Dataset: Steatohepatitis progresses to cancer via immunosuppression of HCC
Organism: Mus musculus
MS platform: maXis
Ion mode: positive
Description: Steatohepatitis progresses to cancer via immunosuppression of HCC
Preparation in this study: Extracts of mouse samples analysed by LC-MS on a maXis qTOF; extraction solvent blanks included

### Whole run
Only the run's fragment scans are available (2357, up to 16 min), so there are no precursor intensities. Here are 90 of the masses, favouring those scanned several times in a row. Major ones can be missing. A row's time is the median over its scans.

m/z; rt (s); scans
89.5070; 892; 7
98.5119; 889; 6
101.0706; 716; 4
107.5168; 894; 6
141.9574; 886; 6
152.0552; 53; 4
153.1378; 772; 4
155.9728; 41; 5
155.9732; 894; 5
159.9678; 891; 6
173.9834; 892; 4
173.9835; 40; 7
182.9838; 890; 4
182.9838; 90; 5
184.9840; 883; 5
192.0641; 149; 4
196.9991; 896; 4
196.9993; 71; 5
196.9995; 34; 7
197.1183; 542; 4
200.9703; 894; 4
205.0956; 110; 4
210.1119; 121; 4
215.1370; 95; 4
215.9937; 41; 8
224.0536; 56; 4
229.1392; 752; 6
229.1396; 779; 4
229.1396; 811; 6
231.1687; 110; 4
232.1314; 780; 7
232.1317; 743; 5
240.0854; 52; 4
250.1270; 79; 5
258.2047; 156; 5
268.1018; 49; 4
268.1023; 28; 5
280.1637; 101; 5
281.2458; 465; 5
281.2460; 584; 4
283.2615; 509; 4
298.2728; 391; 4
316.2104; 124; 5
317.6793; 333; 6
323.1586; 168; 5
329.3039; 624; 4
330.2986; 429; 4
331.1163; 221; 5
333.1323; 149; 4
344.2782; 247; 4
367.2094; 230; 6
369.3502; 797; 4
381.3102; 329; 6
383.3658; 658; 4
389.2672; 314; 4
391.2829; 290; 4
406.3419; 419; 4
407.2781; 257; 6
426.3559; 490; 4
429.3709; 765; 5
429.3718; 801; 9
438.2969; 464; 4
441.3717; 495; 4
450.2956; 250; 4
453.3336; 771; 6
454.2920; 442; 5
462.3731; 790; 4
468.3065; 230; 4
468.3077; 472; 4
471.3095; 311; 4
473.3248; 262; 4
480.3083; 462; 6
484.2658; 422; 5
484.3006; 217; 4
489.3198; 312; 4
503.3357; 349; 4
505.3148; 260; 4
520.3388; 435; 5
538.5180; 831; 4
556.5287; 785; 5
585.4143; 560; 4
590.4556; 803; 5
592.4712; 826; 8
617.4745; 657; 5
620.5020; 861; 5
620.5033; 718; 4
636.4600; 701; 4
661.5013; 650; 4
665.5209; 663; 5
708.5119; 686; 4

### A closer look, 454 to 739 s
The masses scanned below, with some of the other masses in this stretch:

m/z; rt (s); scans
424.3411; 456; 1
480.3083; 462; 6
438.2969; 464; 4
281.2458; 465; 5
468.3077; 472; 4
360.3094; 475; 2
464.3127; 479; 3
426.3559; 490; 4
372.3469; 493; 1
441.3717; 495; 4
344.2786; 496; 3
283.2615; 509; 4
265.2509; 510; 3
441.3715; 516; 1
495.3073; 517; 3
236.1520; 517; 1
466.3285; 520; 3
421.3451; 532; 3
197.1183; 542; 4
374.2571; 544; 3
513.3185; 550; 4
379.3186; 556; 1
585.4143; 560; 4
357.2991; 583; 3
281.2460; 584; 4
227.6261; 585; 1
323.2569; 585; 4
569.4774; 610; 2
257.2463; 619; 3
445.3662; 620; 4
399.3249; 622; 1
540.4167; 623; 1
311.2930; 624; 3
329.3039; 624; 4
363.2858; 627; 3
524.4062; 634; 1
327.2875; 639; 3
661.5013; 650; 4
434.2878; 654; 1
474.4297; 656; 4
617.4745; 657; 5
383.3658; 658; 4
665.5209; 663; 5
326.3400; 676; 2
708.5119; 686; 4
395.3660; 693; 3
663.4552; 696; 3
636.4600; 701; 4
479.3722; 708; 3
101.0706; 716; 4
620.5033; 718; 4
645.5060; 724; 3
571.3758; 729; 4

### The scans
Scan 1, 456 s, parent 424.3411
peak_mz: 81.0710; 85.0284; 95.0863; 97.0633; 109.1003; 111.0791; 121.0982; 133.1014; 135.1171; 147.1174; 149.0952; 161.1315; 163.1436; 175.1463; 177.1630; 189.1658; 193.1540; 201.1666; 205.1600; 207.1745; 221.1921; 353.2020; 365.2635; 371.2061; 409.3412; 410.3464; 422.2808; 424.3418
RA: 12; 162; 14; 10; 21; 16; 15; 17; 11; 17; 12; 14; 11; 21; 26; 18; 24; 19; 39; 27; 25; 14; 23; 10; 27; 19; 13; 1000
Lipid: CAR 18:2 (C25H45NO4, [M+H]+). The chain is known only by its carbons and double bonds.
Fragment ions: m/z 85.0284 C4H5O2+ | m/z 97.0633 C6H9O+ | m/z 109.1003 C8H13+ | m/z 111.0791 C7H11O+ | m/z 149.0952 C10H13O+ | m/z 161.1315 C12H17+ | m/z 175.1463 C13H19+ | m/z 177.1630 C13H21+ | m/z 424.3418 C25H46NO4+ precursor

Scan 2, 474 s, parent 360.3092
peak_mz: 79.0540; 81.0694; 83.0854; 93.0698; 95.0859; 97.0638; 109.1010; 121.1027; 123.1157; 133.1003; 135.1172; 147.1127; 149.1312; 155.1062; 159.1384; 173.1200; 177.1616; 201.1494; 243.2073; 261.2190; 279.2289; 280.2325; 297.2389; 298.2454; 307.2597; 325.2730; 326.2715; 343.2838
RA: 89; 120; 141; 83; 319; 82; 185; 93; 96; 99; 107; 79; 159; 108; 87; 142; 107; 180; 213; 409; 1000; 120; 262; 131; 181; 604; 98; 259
C20H42NO4+; most likely C20H38O4 as [M+NH4]+. No structure assigned. Likely class: Fatty Acyls.
Fragment ions: m/z 79.0540 C6H7+ | m/z 81.0694 C6H9+ | m/z 83.0854 C6H11+ | m/z 93.0698 C7H9+ | m/z 95.0859 C7H11+ | m/z 97.0638 C6H9O+ | m/z 109.1010 C8H13+ | m/z 123.1157 C9H15+ | m/z 133.1003 C10H13+ | m/z 149.1312 C11H17+ | m/z 155.1062 C9H15O2+ | m/z 261.2190 C18H29O+ | m/z 279.2289 C18H31O2+ | m/z 297.2389 C18H33O3+ | m/z 307.2597 C20H35O2+ (loss of 2 H2O + NH3) | m/z 325.2730 C20H37O3+ (loss of H2O + NH3) | m/z 343.2838 C20H39O4+ (loss of NH3)

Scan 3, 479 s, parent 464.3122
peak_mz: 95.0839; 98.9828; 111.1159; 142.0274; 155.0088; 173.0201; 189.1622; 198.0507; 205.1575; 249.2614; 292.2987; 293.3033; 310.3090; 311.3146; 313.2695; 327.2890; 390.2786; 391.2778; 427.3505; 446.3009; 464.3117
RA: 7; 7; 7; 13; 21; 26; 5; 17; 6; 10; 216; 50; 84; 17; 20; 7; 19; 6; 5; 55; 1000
[M+H]+ of C23H46NO6P. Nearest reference: LPE O-18:2; the fit is partial. Compound class: ether lysophosphatidylethanolamine.
Fragment ions: m/z 155.0088 C3H8O5P+ | m/z 173.0201 C3H10O6P+ | m/z 198.0507 C5H13NO5P+ | m/z 292.2987 C20H38N+ | m/z 310.3090 C20H40NO+ | m/z 446.3009 C23H45NO5P+ (loss of H2O) | m/z 464.3117 C23H47NO6P+ precursor

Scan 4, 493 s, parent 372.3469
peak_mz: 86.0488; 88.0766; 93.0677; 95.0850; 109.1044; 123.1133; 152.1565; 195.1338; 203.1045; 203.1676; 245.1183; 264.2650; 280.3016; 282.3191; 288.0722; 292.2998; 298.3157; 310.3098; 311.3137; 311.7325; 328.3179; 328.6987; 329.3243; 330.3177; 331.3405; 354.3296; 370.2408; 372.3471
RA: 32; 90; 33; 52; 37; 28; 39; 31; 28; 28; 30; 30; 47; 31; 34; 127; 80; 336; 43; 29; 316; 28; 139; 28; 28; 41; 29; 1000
Ion formula C22H46NO3+; adduct and structure open.
Fragment ions: m/z 95.0850 C7H11+ | m/z 310.3098 C20H40NO+ (loss of C2H6O2) | m/z 328.3179 C20H42NO2+ (loss of C2H4O) | m/z 372.3471 C22H46NO3+ precursor

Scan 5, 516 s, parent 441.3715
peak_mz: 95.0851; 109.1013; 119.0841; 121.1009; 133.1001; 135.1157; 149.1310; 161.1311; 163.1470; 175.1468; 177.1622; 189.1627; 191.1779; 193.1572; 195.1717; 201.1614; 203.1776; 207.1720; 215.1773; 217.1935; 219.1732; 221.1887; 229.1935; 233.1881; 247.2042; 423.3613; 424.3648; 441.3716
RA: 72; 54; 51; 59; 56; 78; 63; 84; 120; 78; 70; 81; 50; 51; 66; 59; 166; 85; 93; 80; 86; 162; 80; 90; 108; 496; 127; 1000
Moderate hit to Soyaspongenol C, CC1(C)C=CC2(C)CCC3(C)C(=CCC4C5(C)CCC(O)C(C)(CO)C5CCC43C)C2C1; C30H48O2 as [M+H]+. The formula is firmer than the structure. Compound class: Lipids and lipid-like molecules / Prenol lipids.
Fragment ions: m/z 95.0851 C7H11+ | m/z 109.1013 C8H13+ | m/z 119.0841 C9H11+ | m/z 121.1009 C9H13+ | m/z 133.1001 C10H13+ | m/z 135.1157 C10H15+ | m/z 149.1310 C11H17+ | m/z 161.1311 C12H17+ | m/z 163.1470 C12H19+ | m/z 175.1468 C13H19+ | m/z 177.1622 C13H21+ | m/z 189.1627 C14H21+ | m/z 191.1779 C14H23+ | m/z 201.1614 C15H21+ | m/z 203.1776 C15H23+ | m/z 215.1773 C16H23+ | m/z 217.1935 C16H25+ | m/z 219.1732 C15H23O+ | m/z 221.1887 C15H25O+ | m/z 229.1935 C17H25+ | m/z 233.1881 C16H25O+ | m/z 247.2042 C17H27O+ | m/z 423.3613 C30H47O+ (loss of H2O) | m/z 441.3716 C30H49O2+ precursor

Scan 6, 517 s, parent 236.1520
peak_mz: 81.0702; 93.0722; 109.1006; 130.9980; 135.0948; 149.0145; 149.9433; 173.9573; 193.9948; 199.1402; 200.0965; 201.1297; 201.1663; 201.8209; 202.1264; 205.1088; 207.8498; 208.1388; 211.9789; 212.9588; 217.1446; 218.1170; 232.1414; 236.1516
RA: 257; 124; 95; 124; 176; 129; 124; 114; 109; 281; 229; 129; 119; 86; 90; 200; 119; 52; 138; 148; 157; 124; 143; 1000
Neutral losses: CH5N to 205.1088. No formula scored well. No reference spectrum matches.

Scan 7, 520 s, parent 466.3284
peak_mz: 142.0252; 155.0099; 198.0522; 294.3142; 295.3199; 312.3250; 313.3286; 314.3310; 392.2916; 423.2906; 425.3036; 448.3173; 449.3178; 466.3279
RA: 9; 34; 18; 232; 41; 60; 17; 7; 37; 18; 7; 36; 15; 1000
C23H49NO6P+; most likely C23H48NO6P as [M+H]+. No structure assigned. Likely class: Glycerophospholipids.
Fragment ions: m/z 142.0252 C2H9NO4P+ | m/z 155.0099 C3H8O5P+ | m/z 198.0522 C5H13NO5P+ | m/z 294.3142 C20H40N+ | m/z 312.3250 C20H42NO+ | m/z 392.2916 C20H43NO4P+ (loss of C3H6O2) | m/z 448.3173 C23H47NO5P+ (loss of H2O) | m/z 466.3279 C23H49NO6P+ precursor

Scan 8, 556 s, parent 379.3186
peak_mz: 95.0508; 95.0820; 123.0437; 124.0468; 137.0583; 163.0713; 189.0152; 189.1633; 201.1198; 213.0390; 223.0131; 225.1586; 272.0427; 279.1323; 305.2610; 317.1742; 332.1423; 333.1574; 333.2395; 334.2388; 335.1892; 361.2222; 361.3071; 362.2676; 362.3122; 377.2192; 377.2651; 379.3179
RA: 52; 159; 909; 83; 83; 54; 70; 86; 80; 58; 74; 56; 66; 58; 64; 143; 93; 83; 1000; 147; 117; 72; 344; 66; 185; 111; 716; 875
Neutral losses: H2O to 361.3071. By mass alone: 123.0437 C7H7O2+. No formula scored well. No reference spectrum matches.

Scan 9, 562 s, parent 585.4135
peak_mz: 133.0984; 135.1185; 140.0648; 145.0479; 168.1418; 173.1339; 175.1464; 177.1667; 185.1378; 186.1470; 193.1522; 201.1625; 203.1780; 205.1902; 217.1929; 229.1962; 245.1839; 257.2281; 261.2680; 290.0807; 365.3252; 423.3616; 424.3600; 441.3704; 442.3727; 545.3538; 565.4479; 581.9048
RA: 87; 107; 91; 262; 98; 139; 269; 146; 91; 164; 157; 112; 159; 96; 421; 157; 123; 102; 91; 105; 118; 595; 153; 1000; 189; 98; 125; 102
Ion formula C36H57O6+; adduct and structure open.
Fragment ions: m/z 145.0479 C6H9O4+ | m/z 175.1464 C13H19+ | m/z 201.1625 C15H21+ | m/z 203.1780 C15H23+ | m/z 217.1929 C16H25+ | m/z 423.3616 C30H47O+ | m/z 441.3704 C30H49O2+

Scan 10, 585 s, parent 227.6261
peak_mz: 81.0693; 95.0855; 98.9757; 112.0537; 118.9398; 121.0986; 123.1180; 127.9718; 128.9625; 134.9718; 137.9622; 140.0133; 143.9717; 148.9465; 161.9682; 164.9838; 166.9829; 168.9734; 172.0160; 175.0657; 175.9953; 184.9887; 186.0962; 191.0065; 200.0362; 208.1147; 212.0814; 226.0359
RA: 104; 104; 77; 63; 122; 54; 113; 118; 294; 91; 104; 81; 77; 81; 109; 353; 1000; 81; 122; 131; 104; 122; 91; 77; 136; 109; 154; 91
No formula scored well. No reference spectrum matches.

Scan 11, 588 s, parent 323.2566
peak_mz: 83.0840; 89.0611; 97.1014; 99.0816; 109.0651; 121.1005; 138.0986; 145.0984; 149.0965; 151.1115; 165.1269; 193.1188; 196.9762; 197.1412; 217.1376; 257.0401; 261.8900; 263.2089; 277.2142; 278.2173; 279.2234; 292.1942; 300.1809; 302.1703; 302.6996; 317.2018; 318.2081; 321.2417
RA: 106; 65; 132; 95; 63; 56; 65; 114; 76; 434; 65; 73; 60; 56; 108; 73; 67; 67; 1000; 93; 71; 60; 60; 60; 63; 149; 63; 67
Ion formula C20H35O3+; adduct and structure open.
Fragment ions: m/z 97.1014 C7H13+ | m/z 109.0651 C7H9O+ | m/z 121.1005 C9H13+ | m/z 151.1115 C10H15O+ | m/z 165.1269 C11H17O+ | m/z 277.2142 C18H29O2+ (loss of C2H6O)
Candidates for C20H34O3 [M+H]+, with the chance of each: ethyl 9-(5-butyl-3-methylfuran-2-yl)nonanoate, CCCCc1cc(C)c(CCCCCCCCC(=O)OCC)o1, p=0.20 | ethyl (8Z)-17-oxocycloheptadec-8-ene-1-carboxylate, CCOC(=O)C1CCCCCCC=CCCCCCCCC1=O, p=0.05 | none of these, p=0.75

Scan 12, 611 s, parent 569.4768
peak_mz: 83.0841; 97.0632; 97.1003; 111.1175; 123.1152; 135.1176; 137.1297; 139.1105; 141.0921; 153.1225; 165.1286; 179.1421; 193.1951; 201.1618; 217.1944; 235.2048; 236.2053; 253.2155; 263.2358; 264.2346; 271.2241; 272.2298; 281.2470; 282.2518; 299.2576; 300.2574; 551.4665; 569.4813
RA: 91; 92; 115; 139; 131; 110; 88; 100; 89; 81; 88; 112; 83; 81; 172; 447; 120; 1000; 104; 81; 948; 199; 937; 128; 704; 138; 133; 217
Tentative composition C34H65O6+.
Fragment ions: m/z 83.0841 C6H11+ | m/z 97.1003 C7H13+ | m/z 123.1152 C9H15+ | m/z 139.1105 C9H15O+ | m/z 179.1421 C12H19O+ | m/z 201.1618 C15H21+ | m/z 217.1944 C16H25+ | m/z 235.2048 C16H27O+ | m/z 253.2155 C16H29O2+ | m/z 263.2358 C18H31O+ | m/z 271.2241 C16H31O3+ | m/z 281.2470 C18H33O2+ | m/z 299.2576 C18H35O3+ | m/z 551.4665 C34H63O5+ (loss of H2O)

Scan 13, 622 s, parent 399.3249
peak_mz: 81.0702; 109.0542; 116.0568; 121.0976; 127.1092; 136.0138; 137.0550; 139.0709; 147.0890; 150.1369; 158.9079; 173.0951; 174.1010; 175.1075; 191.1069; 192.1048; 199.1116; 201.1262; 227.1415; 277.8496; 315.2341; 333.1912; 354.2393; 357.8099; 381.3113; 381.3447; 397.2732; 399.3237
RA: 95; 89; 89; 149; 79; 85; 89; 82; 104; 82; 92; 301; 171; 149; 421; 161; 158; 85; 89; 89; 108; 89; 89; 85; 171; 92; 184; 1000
Tentative composition C27H43O2+.

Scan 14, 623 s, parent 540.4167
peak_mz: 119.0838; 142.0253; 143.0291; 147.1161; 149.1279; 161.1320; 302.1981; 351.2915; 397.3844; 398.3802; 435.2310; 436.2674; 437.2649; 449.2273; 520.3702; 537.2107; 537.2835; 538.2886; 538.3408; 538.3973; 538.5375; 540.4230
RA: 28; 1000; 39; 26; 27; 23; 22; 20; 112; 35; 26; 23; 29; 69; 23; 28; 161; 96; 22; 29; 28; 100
Tentatively CCC(CCC(C)C1CCC2C3CCC4CC(OP(=O)(O)OCCN)CCC4(C)C3CCC12C)C(C)C (C31H58NO4P, [M+H]+).
Fragment ions: m/z 142.0253 C2H9NO4P+
Candidates for C31H58NO4P [M+H]+, with the chance of each: CCC(CCC(C)C1CCC2C3CCC4CC(OP(=O)(O)OCCN)CCC4(C)C3CCC12C)C(C)C, p=0.56 | none of these, p=0.44

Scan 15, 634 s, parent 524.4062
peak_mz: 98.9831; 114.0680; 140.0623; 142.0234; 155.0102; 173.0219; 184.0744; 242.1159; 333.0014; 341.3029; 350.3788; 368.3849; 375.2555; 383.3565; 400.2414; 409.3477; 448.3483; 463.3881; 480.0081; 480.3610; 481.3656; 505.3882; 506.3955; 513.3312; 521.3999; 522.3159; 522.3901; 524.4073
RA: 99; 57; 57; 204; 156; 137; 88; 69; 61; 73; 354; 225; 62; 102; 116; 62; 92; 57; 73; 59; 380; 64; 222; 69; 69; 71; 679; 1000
Tentative composition C27H59NO6P+.

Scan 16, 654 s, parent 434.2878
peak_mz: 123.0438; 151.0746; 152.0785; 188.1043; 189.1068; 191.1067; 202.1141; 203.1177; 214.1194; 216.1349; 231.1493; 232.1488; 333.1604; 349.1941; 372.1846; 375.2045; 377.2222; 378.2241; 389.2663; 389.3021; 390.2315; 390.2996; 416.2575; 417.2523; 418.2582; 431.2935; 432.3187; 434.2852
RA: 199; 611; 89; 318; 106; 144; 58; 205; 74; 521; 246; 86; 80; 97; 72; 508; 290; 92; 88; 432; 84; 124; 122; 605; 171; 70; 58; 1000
Tentative composition C28H37N2O2+. What was isolated is the M+1 isotope of that ion.

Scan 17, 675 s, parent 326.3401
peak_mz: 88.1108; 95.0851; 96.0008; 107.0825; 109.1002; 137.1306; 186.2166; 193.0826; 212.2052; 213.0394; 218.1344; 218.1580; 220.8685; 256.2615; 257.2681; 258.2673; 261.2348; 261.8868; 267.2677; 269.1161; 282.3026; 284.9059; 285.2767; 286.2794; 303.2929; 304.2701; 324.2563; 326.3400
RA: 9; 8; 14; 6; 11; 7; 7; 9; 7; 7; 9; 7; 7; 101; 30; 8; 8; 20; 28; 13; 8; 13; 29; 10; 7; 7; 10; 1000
Ion formula C21H44NO+; adduct and structure open.
Fragment ions: m/z 88.1108 C5H14N+ | m/z 95.0851 C7H11+ | m/z 109.1002 C8H13+ | m/z 256.2615 C16H34NO+ (loss of C5H10) | m/z 267.2677 C18H35O+ (loss of C3H9N) | m/z 326.3400 C21H44NO+ precursor

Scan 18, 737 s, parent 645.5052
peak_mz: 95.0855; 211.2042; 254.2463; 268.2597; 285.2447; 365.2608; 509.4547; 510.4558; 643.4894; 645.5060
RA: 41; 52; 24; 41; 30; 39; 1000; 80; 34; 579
Tentative composition C40H69O6+. This scan alone may not settle the call.
Fragment ions: m/z 95.0855 C7H11+ | m/z 211.2042 C14H27O+ | m/z 509.4547 C32H61O4+ | m/z 645.5060 C40H69O6+ precursor

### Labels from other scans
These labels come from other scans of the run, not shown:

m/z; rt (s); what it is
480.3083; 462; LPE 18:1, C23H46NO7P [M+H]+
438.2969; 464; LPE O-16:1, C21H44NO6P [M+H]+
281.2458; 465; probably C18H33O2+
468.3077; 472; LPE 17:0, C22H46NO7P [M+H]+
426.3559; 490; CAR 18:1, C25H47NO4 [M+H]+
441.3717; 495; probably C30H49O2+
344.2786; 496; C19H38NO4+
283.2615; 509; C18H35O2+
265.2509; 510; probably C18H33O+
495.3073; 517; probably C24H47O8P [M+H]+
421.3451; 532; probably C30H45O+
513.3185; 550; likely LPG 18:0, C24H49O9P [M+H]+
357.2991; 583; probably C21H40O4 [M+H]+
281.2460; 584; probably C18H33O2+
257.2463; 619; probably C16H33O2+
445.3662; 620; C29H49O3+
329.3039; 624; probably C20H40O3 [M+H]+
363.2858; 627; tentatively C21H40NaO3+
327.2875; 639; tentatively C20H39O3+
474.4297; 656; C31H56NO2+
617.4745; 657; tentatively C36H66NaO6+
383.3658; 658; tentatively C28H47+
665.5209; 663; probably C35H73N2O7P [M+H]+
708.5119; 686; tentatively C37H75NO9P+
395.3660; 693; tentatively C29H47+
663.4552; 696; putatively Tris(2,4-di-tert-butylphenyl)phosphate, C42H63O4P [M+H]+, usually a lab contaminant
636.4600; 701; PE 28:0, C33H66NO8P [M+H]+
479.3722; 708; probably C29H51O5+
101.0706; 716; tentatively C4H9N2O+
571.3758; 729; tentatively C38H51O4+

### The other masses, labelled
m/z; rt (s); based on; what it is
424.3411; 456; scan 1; CAR 18:2, C25H45NO4 [M+H]+
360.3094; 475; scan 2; probably C20H38O4 [M+NH4]+
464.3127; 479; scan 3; tentatively LPE O-18:2 or an isomer, C23H46NO6P [M+H]+
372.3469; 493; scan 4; C22H46NO3+
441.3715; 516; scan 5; tentatively Soyaspongenol C or an isomer, C30H48O2 [M+H]+
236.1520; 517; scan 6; not assigned
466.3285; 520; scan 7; probably C23H48NO6P [M+H]+
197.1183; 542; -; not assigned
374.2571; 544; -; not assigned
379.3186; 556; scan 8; not assigned
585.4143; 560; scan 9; C36H57O6+
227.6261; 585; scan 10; not assigned
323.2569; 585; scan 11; C20H35O3+
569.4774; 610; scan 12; tentatively C34H65O6+
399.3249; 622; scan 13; tentatively C27H43O2+
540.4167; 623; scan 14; tentatively CCC(CCC(C)C1CCC2C3CCC4CC(OP(=O)(O)OCCN)CCC4(C)C3CCC12C)C(C)C, C31H58NO4P [M+H]+
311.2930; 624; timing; probably [M+H-H2O]+ of the molecule that gives 329.3039 (C20H40O3)
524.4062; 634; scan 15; tentatively C27H59NO6P+
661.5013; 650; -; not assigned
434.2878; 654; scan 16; perhaps an isotope peak of C28H37N2O2+
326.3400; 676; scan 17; C21H44NO+
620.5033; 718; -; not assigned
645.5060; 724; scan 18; tentatively C40H69O6+

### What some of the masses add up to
- At 624 s, 2 masses probably come from one molecule, C20H40O3: 329.3039 [M+H]+ and 311.2930 [M+H-H2O]+.